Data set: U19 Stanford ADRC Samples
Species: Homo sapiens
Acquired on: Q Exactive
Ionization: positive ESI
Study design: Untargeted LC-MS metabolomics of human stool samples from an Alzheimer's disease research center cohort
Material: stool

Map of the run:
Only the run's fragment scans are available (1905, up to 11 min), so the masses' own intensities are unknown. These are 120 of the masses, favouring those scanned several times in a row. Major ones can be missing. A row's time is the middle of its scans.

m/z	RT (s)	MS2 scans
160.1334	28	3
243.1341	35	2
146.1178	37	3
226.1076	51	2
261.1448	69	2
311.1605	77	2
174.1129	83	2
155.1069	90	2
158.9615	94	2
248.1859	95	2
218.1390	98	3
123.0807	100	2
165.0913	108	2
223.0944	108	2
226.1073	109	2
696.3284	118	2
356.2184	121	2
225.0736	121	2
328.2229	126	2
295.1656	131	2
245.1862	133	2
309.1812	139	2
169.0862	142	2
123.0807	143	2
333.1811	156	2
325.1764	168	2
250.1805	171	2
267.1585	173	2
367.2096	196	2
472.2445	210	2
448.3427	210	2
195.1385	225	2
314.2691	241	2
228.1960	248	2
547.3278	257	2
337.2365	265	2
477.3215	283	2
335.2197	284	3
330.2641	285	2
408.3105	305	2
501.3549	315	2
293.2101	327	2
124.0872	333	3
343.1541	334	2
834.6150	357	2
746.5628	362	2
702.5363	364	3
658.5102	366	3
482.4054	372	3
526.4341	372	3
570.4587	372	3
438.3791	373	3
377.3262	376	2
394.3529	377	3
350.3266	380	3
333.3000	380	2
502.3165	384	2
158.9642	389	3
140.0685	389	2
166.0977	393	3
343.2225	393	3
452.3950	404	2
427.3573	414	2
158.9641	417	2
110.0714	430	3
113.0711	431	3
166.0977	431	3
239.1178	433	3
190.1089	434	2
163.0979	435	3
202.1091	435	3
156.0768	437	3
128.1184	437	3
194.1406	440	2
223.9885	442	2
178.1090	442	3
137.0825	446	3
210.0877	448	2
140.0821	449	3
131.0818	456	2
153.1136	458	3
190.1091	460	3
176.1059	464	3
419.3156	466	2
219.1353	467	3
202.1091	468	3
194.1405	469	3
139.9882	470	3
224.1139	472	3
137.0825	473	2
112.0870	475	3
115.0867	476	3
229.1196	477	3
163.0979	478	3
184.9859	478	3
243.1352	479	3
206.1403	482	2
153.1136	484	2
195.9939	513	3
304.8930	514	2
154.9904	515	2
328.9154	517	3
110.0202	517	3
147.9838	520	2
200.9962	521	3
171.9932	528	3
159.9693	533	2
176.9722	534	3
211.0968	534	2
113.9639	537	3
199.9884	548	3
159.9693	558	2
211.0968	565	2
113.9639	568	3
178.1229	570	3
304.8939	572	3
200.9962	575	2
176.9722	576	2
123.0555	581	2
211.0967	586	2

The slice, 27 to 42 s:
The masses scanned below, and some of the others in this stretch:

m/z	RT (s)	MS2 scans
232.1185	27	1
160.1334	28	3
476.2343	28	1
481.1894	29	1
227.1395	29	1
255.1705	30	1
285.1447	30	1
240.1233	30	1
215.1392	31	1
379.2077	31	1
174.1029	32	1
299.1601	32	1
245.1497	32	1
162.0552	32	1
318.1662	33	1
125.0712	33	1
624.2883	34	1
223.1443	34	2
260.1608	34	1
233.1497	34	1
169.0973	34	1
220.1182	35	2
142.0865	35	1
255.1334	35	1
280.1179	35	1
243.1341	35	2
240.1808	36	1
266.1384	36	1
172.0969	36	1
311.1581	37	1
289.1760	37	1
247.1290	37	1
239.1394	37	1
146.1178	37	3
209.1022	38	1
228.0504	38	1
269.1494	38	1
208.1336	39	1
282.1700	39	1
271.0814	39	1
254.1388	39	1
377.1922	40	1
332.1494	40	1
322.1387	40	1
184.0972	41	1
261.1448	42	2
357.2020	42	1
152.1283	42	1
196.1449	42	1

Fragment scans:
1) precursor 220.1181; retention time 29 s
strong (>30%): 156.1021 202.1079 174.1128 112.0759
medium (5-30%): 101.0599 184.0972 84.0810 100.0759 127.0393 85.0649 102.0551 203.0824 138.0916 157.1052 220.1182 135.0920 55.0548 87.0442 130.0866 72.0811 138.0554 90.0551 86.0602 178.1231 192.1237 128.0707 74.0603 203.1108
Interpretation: C9H18NO5+; most likely C9H17NO5 as [M+H]+. No structure assigned.
Peak assignments: 55.0548 C4H7+ | 72.0811 C4H10N+ | 74.0603 C3H8NO+ | 84.0810 C5H10N+ | 85.0649 C5H9O+ | 86.0602 C4H8NO+ | 87.0442 C4H7O2+ | 90.0551 C3H8NO2+ | 100.0759 C5H10NO+ | 101.0599 C5H9O2+ | 102.0551 C4H8NO2+ | 112.0759 C6H10NO+ | 127.0393 C6H7O3+ | 128.0707 C6H10NO2+ (loss of C3H8O3) | 130.0866 C6H12NO2+ (loss of C3H6O3) | 138.0554 C7H8NO2+ | 138.0916 C8H12NO+ | 156.1021 C8H14NO2+ (loss of CH2O2 + H2O) | 174.1128 C8H16NO3+ (loss of CH2O2) | 184.0972 C9H14NO3+ (loss of 2 H2O) | 192.1237 C8H18NO4+ (loss of CO) | 202.1079 C9H16NO4+ (loss of H2O) | 220.1182 C9H18NO5+ precursor

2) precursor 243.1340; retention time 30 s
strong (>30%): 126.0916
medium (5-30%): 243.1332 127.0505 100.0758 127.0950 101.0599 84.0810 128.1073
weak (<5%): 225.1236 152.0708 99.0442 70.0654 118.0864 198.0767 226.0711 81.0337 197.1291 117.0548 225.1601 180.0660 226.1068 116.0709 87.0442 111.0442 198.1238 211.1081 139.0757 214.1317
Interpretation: Composition C11H19N2O4+; not identified further.
Peak assignments: 70.0654 C4H8N+ | 84.0810 C5H10N+ | 99.0442 C5H7O2+ | 100.0758 C5H10NO+ | 101.0599 C5H9O2+ | 126.0916 C7H12NO+ | 127.0505 C5H7N2O2+ | 128.1073 C7H14NO+ | 152.0708 C8H10NO2+ (loss of C3H9NO2) | 225.1236 C11H17N2O3+ (loss of H2O) | 243.1332 C11H19N2O4+ precursor

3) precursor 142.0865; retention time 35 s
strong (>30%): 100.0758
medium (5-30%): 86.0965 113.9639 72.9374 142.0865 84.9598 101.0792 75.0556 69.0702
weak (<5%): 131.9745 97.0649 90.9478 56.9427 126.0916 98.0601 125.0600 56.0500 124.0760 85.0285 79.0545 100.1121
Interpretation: C7H12NO2+; most likely C7H11NO2 as [M+H]+. No structure assigned.
Peak assignments: 69.0702 C5H9+ (loss of C2H3NO2) | 86.0965 C5H12N+ (loss of C2O2) | 97.0649 C6H9O+ (loss of CH3NO) | 100.0758 C5H10NO+ (loss of C2H2O) | 142.0865 C7H12NO2+ precursor

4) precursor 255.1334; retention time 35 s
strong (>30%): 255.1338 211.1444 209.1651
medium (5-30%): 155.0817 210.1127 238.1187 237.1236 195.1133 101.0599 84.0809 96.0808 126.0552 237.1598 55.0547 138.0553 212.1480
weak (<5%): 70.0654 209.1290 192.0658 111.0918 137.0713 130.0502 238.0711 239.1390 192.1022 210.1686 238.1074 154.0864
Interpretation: Tentative composition C12H19N2O4+. A better scan would help confirm this.
Peak assignments: 55.0547 C4H7+ | 70.0654 C4H8N+ | 84.0809 C5H10N+ | 96.0808 C6H10N+ | 101.0599 C5H9O2+ | 111.0918 C6H11N2+ | 126.0552 C6H8NO2+ | 130.0502 C5H8NO3+ | 137.0713 C7H9N2O+ | 138.0553 C7H8NO2+ | 154.0864 C8H12NO2+ | 155.0817 C7H11N2O2+ | 192.0658 C10H10NO3+ | 192.1022 C11H14NO2+ (loss of CH5NO2) | 195.1133 C10H15N2O2+ (loss of C2H4O2) | 209.1290 C11H17N2O2+ (loss of CH2O2) | 210.1127 C11H16NO3+ (loss of CH3NO) | 211.1444 C11H19N2O2+ (loss of CO2) | 237.1236 C12H17N2O3+ (loss of H2O) | 238.1074 C12H16NO4+ (loss of NH3) | 255.1338 C12H19N2O4+ precursor
Candidates for C12H18N2O4 [M+H]+, with the chance of each: Furosine, NC(CCCCNCC(=O)c1ccco1)C(=O)O, p=5% | Pyridosine, Cc1cc(=O)c(O)cn1CCCCC(N)C(=O)O, p=3% | pyrraline, NC(CCCCn1c(C=O)ccc1CO)C(=O)O, p=3% | other, p=89%

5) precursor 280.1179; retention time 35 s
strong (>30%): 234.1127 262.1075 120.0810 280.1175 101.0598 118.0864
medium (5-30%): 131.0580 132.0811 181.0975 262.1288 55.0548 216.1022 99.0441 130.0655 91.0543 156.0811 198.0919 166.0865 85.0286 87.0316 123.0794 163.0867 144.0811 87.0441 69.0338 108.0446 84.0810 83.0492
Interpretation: Composition C14H18NO5+; not identified further. Likely class: Carboxylic acids and derivatives.
Peak assignments: 55.0548 C4H7+ | 69.0338 C4H5O+ | 83.0492 C5H7O+ | 84.0810 C5H10N+ | 85.0286 C4H5O2+ | 87.0441 C4H7O2+ | 91.0543 C7H7+ | 99.0441 C5H7O2+ | 101.0598 C5H9O2+ | 108.0446 C6H6NO+ | 118.0864 C5H12NO2+ | 120.0810 C8H10N+ | 130.0655 C9H8N+ | 132.0811 C9H10N+ | 144.0811 C10H10N+ | 156.0811 C11H10N+ | 166.0865 C9H12NO2+ | 198.0919 C13H12NO+ | 216.1022 C13H14NO2+ (loss of CH2O2 + H2O) | 234.1127 C13H16NO3+ (loss of CH2O2) | 262.1075 C14H16NO4+ (loss of H2O) | 280.1175 C14H18NO5+ precursor

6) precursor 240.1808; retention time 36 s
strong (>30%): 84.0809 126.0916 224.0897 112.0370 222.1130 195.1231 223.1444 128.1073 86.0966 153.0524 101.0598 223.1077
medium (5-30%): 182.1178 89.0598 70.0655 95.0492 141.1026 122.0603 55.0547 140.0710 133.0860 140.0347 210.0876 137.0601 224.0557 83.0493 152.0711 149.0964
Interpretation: Composition C10H26NO5+; not identified further. A better scan would help confirm this.

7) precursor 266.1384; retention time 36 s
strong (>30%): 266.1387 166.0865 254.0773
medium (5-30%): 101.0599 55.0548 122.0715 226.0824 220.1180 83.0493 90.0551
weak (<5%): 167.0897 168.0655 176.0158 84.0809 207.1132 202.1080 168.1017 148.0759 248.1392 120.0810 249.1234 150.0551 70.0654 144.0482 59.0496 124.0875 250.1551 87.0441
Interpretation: Tentative composition C14H20NO4+.
Peak assignments: 55.0548 C4H7+ | 59.0496 C3H7O+ | 70.0654 C4H8N+ | 83.0493 C5H7O+ | 84.0809 C5H10N+ | 87.0441 C4H7O2+ | 90.0551 C3H8NO2+ | 101.0599 C5H9O2+ | 120.0810 C8H10N+ | 148.0759 C9H10NO+ | 150.0551 C8H8NO2+ | 166.0865 C9H12NO2+ | 168.0655 C8H10NO3+ (loss of C6H10O) | 168.1017 C9H14NO2+ (loss of C5H6O2) | 202.1080 C9H16NO4+ (loss of C5H4) | 266.1387 C14H20NO4+ precursor

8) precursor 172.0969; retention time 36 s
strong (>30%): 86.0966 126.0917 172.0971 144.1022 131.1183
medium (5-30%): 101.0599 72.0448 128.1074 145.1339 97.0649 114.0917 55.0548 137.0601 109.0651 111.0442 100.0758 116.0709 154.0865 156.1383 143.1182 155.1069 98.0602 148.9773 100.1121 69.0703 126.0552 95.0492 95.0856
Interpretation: C8H14NO3+; most likely C8H13NO3 as [M+H]+. No structure assigned.
Peak assignments: 55.0548 C4H7+ | 69.0703 C5H9+ | 72.0448 C3H6NO+ | 86.0966 C5H12N+ (loss of C3H2O3) | 95.0492 C6H7O+ (loss of C2H7NO2) | 95.0856 C7H11+ (loss of CH3NO3) | 97.0649 C6H9O+ (loss of C2H5NO2) | 98.0602 C5H8NO+ (loss of C3H6O2) | 100.0758 C5H10NO+ (loss of C3H4O2) | 100.1121 C6H14N+ (loss of C2O3) | 101.0599 C5H9O2+ (loss of C3H5NO) | 109.0651 C7H9O+ (loss of CH5NO2) | 111.0442 C6H7O2+ (loss of C2H7NO) | 114.0917 C6H12NO+ (loss of C2H2O2) | 116.0709 C5H10NO2+ (loss of C3H4O) | 126.0552 C6H8NO2+ (loss of C2H6O) | 126.0917 C7H12NO+ (loss of CH2O2) | 128.1074 C7H14NO+ (loss of CO2) | 137.0601 C8H9O2+ (loss of H2O + NH3) | 144.1022 C7H14NO2+ (loss of CO) | 154.0865 C8H12NO2+ (loss of H2O) | 172.0971 C8H14NO3+ precursor

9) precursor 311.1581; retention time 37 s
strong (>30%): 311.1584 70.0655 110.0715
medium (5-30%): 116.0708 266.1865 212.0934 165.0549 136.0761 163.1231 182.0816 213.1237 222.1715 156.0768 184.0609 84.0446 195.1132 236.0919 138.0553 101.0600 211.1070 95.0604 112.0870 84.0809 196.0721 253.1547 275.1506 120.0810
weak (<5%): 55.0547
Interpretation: Tentative composition C13H24N2NaO5+. This ion alone may not settle the call.
Peak assignments: 55.0547 C4H7+ | 70.0655 C4H8N+ | 84.0446 C4H6NO+ | 84.0809 C5H10N+ | 95.0604 C5H7N2+ | 101.0600 C5H9O2+ | 116.0708 C5H10NO2+ | 120.0810 C8H10N+ | 136.0761 C8H10NO+ | 138.0553 C7H8NO2+ | 163.1231 C10H15N2+ | 165.0549 C9H9O3+ | 182.0816 C9H12NO3+ | 184.0609 C8H10NO4+ | 195.1132 C10H15N2O2+ | 213.1237 C10H17N2O3+ (loss of C3H7NaO2) | 253.1547 C13H21N2O3+ | 311.1584 C13H24N2NaO5+ precursor

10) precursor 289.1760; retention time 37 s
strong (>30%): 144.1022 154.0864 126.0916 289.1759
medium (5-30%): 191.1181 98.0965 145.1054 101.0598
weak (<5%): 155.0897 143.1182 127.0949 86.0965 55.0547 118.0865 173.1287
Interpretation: C13H25N2O5+; most likely C13H24N2O5 as [M+H]+. No structure assigned. Likely class: Carboxylic acids and derivatives.
Peak assignments: 98.0965 C6H12N+ | 101.0598 C5H9O2+ | 126.0916 C7H12NO+ | 144.1022 C7H14NO2+ | 154.0864 C8H12NO2+ | 191.1181 C11H15N2O+ | 289.1759 C13H25N2O5+ precursor

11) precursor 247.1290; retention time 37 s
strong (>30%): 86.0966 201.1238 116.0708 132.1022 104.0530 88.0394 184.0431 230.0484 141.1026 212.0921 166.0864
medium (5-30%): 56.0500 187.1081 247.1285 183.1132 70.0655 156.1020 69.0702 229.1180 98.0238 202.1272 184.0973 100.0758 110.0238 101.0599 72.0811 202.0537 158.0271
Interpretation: Tentatively Asp-Ile, CCC(C)C(NC(=O)C(N)CC(=O)O)C(=O)O or a related isomer (C10H18N2O5, [M+H]+). Likely class: Carboxylic acids and derivatives.
Peak assignments: 56.0500 C3H6N+ | 69.0702 C5H9+ | 70.0655 C4H8N+ | 72.0811 C4H10N+ | 86.0966 C5H12N+ | 88.0394 C3H6NO2+ | 98.0238 C4H4NO2+ | 100.0758 C5H10NO+ | 101.0599 C5H9O2+ | 110.0238 C5H4NO2+ | 116.0708 C5H10NO2+ | 132.1022 C6H14NO2+ | 141.1026 C7H13N2O+ | 156.1020 C8H14NO2+ (loss of C2H5NO3) | 166.0864 C9H12NO2+ | 183.1132 C9H15N2O2+ (loss of CH2O2 + H2O) | 184.0973 C9H14NO3+ (loss of CH5NO2) | 187.1081 C8H15N2O3+ (loss of C2H4O2) | 201.1238 C9H17N2O3+ (loss of CH2O2) | 212.0921 C10H14NO4+ (loss of H2O + NH3) | 229.1180 C10H17N2O4+ (loss of H2O) | 247.1285 C10H19N2O5+ precursor

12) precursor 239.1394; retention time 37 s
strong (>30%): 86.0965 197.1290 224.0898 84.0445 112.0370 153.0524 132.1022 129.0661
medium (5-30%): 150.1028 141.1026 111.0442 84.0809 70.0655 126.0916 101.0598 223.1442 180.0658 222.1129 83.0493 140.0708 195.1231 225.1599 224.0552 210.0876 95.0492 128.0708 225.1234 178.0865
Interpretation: Tentative composition C12H19N2O3+.
Peak assignments: 70.0655 C4H8N+ | 83.0493 C5H7O+ | 84.0445 C4H6NO+ | 84.0809 C5H10N+ | 86.0965 C5H12N+ | 95.0492 C6H7O+ | 101.0598 C5H9O2+ | 111.0442 C6H7O2+ | 126.0916 C7H12NO+ | 128.0708 C6H10NO2+ | 129.0661 C5H9N2O2+ | 132.1022 C6H14NO2+ | 140.0708 C7H10NO2+ (loss of C5H9NO) | 141.1026 C7H13N2O+ (loss of C5H6O2) | 178.0865 C10H12NO2+ (loss of C2H7NO) | 180.0658 C9H10NO3+ (loss of C3H9N) | 197.1290 C10H17N2O2+ (loss of C2H2O) | 222.1129 C12H16NO3+ (loss of NH3) | 225.1234 C11H17N2O3+ (loss of CH2)
Candidates for C12H18N2O3 [M+H]+, with the chance of each: 4-(2-oxo-2-piperidin-1-ylethyl)piperidine-2,6-dione, O=C1CC(CC(=O)N2CCCCC2)CC(=O)N1, p=15% | other, p=85%

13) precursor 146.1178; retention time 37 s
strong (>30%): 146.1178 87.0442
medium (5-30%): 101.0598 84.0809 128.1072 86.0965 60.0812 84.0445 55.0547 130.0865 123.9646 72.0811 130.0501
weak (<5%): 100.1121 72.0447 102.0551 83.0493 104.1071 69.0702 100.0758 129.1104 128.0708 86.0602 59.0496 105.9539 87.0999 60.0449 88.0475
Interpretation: Composition C7H16NO2+; not identified further.
Peak assignments: 55.0547 C4H7+ (loss of C3H9NO2) | 59.0496 C3H7O+ (loss of C4H9NO) | 60.0449 C2H6NO+ (loss of C5H10O) | 60.0812 C3H10N+ (loss of C4H6O2) | 69.0702 C5H9+ (loss of C2H7NO2) | 72.0447 C3H6NO+ (loss of C4H10O) | 72.0811 C4H10N+ (loss of C3H6O2) | 83.0493 C5H7O+ | 84.0445 C4H6NO+ | 84.0809 C5H10N+ (loss of C2H6O2) | 86.0602 C4H8NO+ (loss of C3H8O) | 86.0965 C5H12N+ (loss of C2H4O2) | 87.0442 C4H7O2+ (loss of C3H9N) | 100.0758 C5H10NO+ (loss of C2H6O) | 100.1121 C6H14N+ (loss of CH2O2) | 101.0598 C5H9O2+ (loss of C2H7N) | 102.0551 C4H8NO2+ (loss of C3H8) | 104.1071 C5H14NO+ (loss of C2H2O) | 128.1072 C7H14NO+ (loss of H2O) | 130.0865 C6H12NO2+ (loss of CH4) | 146.1178 C7H16NO2+ precursor

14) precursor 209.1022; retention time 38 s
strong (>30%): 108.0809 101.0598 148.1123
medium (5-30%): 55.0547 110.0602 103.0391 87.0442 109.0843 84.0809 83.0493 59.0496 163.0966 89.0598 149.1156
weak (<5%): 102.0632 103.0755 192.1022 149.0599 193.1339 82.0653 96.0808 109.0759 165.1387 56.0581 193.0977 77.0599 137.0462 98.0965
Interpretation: Low-mass fragments fit 110.0602 C6H8NO+, 108.0809 C7H10N+, 103.0391 C4H7O3+, 101.0598 C5H9O2+, 89.0598 C4H9O2+, 87.0442 C4H7O2+, 84.0809 C5H10N+, 59.0496 C3H7O+, 55.0547 C4H7+.

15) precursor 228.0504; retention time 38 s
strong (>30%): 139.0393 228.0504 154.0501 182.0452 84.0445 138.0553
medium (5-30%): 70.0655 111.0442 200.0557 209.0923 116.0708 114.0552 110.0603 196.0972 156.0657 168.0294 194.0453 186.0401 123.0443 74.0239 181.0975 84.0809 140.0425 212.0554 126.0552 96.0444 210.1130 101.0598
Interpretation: C9H10NO6+; most likely C9H9NO6 as [M+H]+. No structure assigned.
Peak assignments: 74.0239 C2H4NO2+ | 84.0445 C4H6NO+ | 96.0444 C5H6NO+ | 110.0603 C6H8NO+ | 111.0442 C6H7O2+ | 114.0552 C5H8NO2+ | 123.0443 C7H7O2+ | 126.0552 C6H8NO2+ | 138.0553 C7H8NO2+ (loss of C2H2O4) | 139.0393 C7H7O3+ (loss of C2H3NO3) | 154.0501 C7H8NO3+ (loss of C2H2O3) | 156.0657 C7H10NO3+ (loss of C2O3) | 168.0294 C7H6NO4+ (loss of C2H4O2) | 182.0452 C8H8NO4+ (loss of CH2O2) | 186.0401 C7H8NO5+ (loss of C2H2O) | 200.0557 C8H10NO5+ (loss of CO) | 228.0504 C9H10NO6+ precursor

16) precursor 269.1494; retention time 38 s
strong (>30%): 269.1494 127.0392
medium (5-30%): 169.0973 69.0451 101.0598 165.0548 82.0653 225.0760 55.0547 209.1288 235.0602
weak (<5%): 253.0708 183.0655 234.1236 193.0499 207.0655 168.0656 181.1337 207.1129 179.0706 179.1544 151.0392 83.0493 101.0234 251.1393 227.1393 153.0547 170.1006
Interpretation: Tentative composition C13H21N2O4+.
Peak assignments: 55.0547 C4H7+ | 69.0451 C3H5N2+ | 82.0653 C5H8N+ | 83.0493 C5H7O+ | 101.0234 C4H5O3+ | 101.0598 C5H9O2+ | 127.0392 C6H7O3+ | 151.0392 C8H7O3+ | 153.0547 C8H9O3+ | 165.0548 C9H9O3+ | 168.0656 C8H10NO3+ | 169.0973 C8H13N2O2+ | 179.0706 C10H11O3+ (loss of C3H10N2O) | 179.1544 C11H19N2+ (loss of C2H2O4) | 181.1337 C10H17N2O+ (loss of C3H4O3) | 183.0655 C9H11O4+ (loss of C4H10N2) | 207.1129 C11H15N2O2+ (loss of C2H6O2) | 209.1288 C11H17N2O2+ (loss of C2H4O2) | 227.1393 C11H19N2O3+ (loss of C2H2O) | 251.1393 C13H19N2O3+ (loss of H2O) | 269.1494 C13H21N2O4+ precursor

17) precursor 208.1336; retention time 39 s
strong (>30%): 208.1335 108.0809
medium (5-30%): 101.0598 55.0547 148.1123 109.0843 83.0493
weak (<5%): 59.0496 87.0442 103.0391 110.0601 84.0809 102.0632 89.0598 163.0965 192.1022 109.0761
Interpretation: Composition C12H18NO2+; not identified further.
Peak assignments: 55.0547 C4H7+ | 59.0496 C3H7O+ | 83.0493 C5H7O+ | 87.0442 C4H7O2+ | 101.0598 C5H9O2+ | 108.0809 C7H10N+ | 148.1123 C10H14N+ (loss of C2H4O2) | 208.1335 C12H18NO2+ precursor

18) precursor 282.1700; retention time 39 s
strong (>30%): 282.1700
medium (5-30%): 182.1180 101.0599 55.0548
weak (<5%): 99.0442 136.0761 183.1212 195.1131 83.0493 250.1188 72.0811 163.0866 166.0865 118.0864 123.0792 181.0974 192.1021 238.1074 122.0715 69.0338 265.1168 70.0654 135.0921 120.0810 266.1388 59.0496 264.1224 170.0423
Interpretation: Tentative composition C15H24NO4+. This spectrum alone may not be enough to confirm it.
Peak assignments: 55.0548 C4H7+ | 69.0338 C4H5O+ | 83.0493 C5H7O+ | 99.0442 C5H7O2+ | 101.0599 C5H9O2+ | 166.0865 C9H12NO2+ | 182.1180 C10H16NO2+ | 192.1021 C11H14NO2+ (loss of C4H10O2) | 238.1074 C12H16NO4+ (loss of C3H8) | 282.1700 C15H24NO4+ precursor

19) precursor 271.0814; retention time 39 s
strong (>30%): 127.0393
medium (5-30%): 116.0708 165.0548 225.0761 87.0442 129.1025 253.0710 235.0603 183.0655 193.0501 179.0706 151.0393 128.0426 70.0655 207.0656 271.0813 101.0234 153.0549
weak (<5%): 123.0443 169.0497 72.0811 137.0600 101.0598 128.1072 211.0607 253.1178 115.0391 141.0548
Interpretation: Formula C12H14O7 ([M+H]+), rings plus double bonds: 6. No structure assigned.
Peak assignments: 87.0442 C4H7O2+ | 101.0234 C4H5O3+ | 123.0443 C7H7O2+ | 127.0393 C6H7O3+ | 151.0393 C8H7O3+ | 153.0549 C8H9O3+ | 165.0548 C9H9O3+ | 179.0706 C10H11O3+ (loss of C2H4O4) | 183.0655 C9H11O4+ (loss of C3H4O3) | 193.0501 C10H9O4+ (loss of C2H6O3) | 207.0656 C11H11O4+ (loss of CH2O2 + H2O) | 225.0761 C11H13O5+ (loss of CH2O2) | 235.0603 C12H11O5+ (loss of 2 H2O) | 253.0710 C12H13O6+ (loss of H2O) | 271.0813 C12H15O7+ precursor

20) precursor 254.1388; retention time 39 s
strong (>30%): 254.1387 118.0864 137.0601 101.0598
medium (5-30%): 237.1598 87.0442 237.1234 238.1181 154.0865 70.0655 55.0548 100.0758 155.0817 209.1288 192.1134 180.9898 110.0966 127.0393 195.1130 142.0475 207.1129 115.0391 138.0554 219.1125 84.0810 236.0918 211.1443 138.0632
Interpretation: C13H20NO4+; most likely C13H19NO4 as [M+H]+. No structure assigned.
Peak assignments: 55.0548 C4H7+ | 70.0655 C4H8N+ | 84.0810 C5H10N+ | 87.0442 C4H7O2+ | 100.0758 C5H10NO+ | 101.0598 C5H9O2+ | 110.0966 C7H12N+ | 115.0391 C5H7O3+ | 118.0864 C5H12NO2+ | 127.0393 C6H7O3+ | 137.0601 C8H9O2+ | 138.0554 C7H8NO2+ | 154.0865 C8H12NO2+ | 254.1387 C13H20NO4+ precursor

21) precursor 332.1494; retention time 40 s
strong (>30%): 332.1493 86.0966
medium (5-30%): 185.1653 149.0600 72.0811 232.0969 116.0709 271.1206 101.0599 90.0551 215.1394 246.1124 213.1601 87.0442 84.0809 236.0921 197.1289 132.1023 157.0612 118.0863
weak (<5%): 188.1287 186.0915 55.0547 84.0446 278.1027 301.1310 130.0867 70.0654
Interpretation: Tentative composition C18H22NO5+. A better scan would help confirm this.
Peak assignments: 55.0547 C4H7+ | 70.0654 C4H8N+ | 72.0811 C4H10N+ | 84.0446 C4H6NO+ | 84.0809 C5H10N+ | 86.0966 C5H12N+ | 87.0442 C4H7O2+ | 90.0551 C3H8NO2+ | 101.0599 C5H9O2+ | 116.0709 C5H10NO2+ | 118.0863 C5H12NO2+ | 130.0867 C6H12NO2+ | 132.1023 C6H14NO2+ | 149.0600 C9H9O2+ | 186.0915 C12H12NO+ | 232.0969 C13H14NO3+ | 236.0921 C12H14NO4+ (loss of C6H8O) | 246.1124 C14H16NO3+ (loss of C4H6O2) | 271.1206 C16H17NO3+• | 278.1027 C14H16NO5+ (loss of C4H6) | 332.1493 C18H22NO5+ precursor

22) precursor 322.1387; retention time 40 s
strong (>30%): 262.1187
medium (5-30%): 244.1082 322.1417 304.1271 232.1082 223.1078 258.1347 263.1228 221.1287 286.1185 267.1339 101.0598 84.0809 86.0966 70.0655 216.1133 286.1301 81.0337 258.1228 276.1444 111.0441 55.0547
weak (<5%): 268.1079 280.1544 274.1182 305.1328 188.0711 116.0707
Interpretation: C15H20N3O5+; most likely C15H19N3O5 as [M+H]+. No structure assigned.
Peak assignments: 55.0547 C4H7+ | 70.0655 C4H8N+ | 81.0337 C5H5O+ | 84.0809 C5H10N+ | 86.0966 C5H12N+ | 101.0598 C5H9O2+ | 111.0441 C6H7O2+ | 216.1133 C12H14N3O+ | 221.1287 C12H17N2O2+ | 223.1078 C11H15N2O3+ (loss of C4H5NO2) | 232.1082 C12H14N3O2+ (loss of C3H6O3) | 244.1082 C13H14N3O2+ (loss of C2H6O3) | 262.1187 C13H16N3O3+ (loss of C2H4O2) | 267.1339 C13H19N2O4+ (loss of C2HNO) | 268.1079 C15H14N3O2+ (loss of 3 H2O) | 274.1182 C14H16N3O3+ (loss of CH4O2) | 286.1185 C15H16N3O3+ (loss of 2 H2O) | 322.1417 C15H20N3O5+ precursor

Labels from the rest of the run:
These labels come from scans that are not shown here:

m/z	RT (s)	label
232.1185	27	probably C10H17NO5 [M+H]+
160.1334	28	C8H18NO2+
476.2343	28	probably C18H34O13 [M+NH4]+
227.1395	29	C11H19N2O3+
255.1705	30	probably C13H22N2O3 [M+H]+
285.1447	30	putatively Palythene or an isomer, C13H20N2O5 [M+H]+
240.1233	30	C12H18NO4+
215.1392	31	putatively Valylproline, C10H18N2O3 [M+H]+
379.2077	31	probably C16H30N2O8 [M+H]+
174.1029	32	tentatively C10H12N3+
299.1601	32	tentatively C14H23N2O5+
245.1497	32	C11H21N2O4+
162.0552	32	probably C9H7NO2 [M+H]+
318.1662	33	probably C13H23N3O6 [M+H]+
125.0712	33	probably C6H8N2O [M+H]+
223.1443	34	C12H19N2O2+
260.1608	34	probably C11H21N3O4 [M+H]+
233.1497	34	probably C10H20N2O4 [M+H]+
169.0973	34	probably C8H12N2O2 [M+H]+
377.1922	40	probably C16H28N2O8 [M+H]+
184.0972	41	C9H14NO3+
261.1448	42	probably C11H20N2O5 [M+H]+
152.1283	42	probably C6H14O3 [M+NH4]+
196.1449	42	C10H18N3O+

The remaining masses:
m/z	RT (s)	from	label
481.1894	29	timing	probably [M+Na]+ of the molecule that gives 476.2343 (C18H34O13)
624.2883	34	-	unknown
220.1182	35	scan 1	probably C9H17NO5 [M+H]+
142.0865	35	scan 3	probably C7H11NO2 [M+H]+
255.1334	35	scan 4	tentatively C12H19N2O4+
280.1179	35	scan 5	C14H18NO5+
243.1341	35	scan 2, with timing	probably [M+H-NH3]+ of the molecule that gives 260.1608 (C11H21N3O4)
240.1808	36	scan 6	probably C10H26NO5+
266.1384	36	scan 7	tentatively C14H20NO4+
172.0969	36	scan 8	probably C8H13NO3 [M+H]+
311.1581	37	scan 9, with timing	probably [M+Na]+ of the molecule that gives 289.1760 (C13H24N2O5)
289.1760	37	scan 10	probably C13H24N2O5 [M+H]+
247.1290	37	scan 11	tentatively Asp-Ile or an isomer, C10H18N2O5 [M+H]+
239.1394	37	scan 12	tentatively C12H19N2O3+
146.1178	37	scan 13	C7H16NO2+
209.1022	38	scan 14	unknown
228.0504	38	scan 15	probably C9H9NO6 [M+H]+
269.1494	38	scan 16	tentatively C13H21N2O4+
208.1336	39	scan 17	C12H18NO2+
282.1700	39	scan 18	tentatively C15H24NO4+
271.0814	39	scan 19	probably C12H14O7 [M+H]+
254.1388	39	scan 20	probably C13H19NO4 [M+H]+
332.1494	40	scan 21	tentatively C18H22NO5+
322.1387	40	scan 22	probably C15H19N3O5 [M+H]+
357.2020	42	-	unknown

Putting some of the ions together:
- At 28 s, 2 masses probably come from one molecule, C18H34O13: 476.2343 [M+NH4]+ and 481.1894 [M+Na]+.
- At 34 s, 2 masses probably come from one molecule, C11H21N3O4: 260.1608 [M+H]+ and 243.1341 [M+H-NH3]+.
- At 37 s, 2 masses probably come from one molecule, C13H24N2O5: 289.1760 [M+H]+ and 311.1581 [M+Na]+.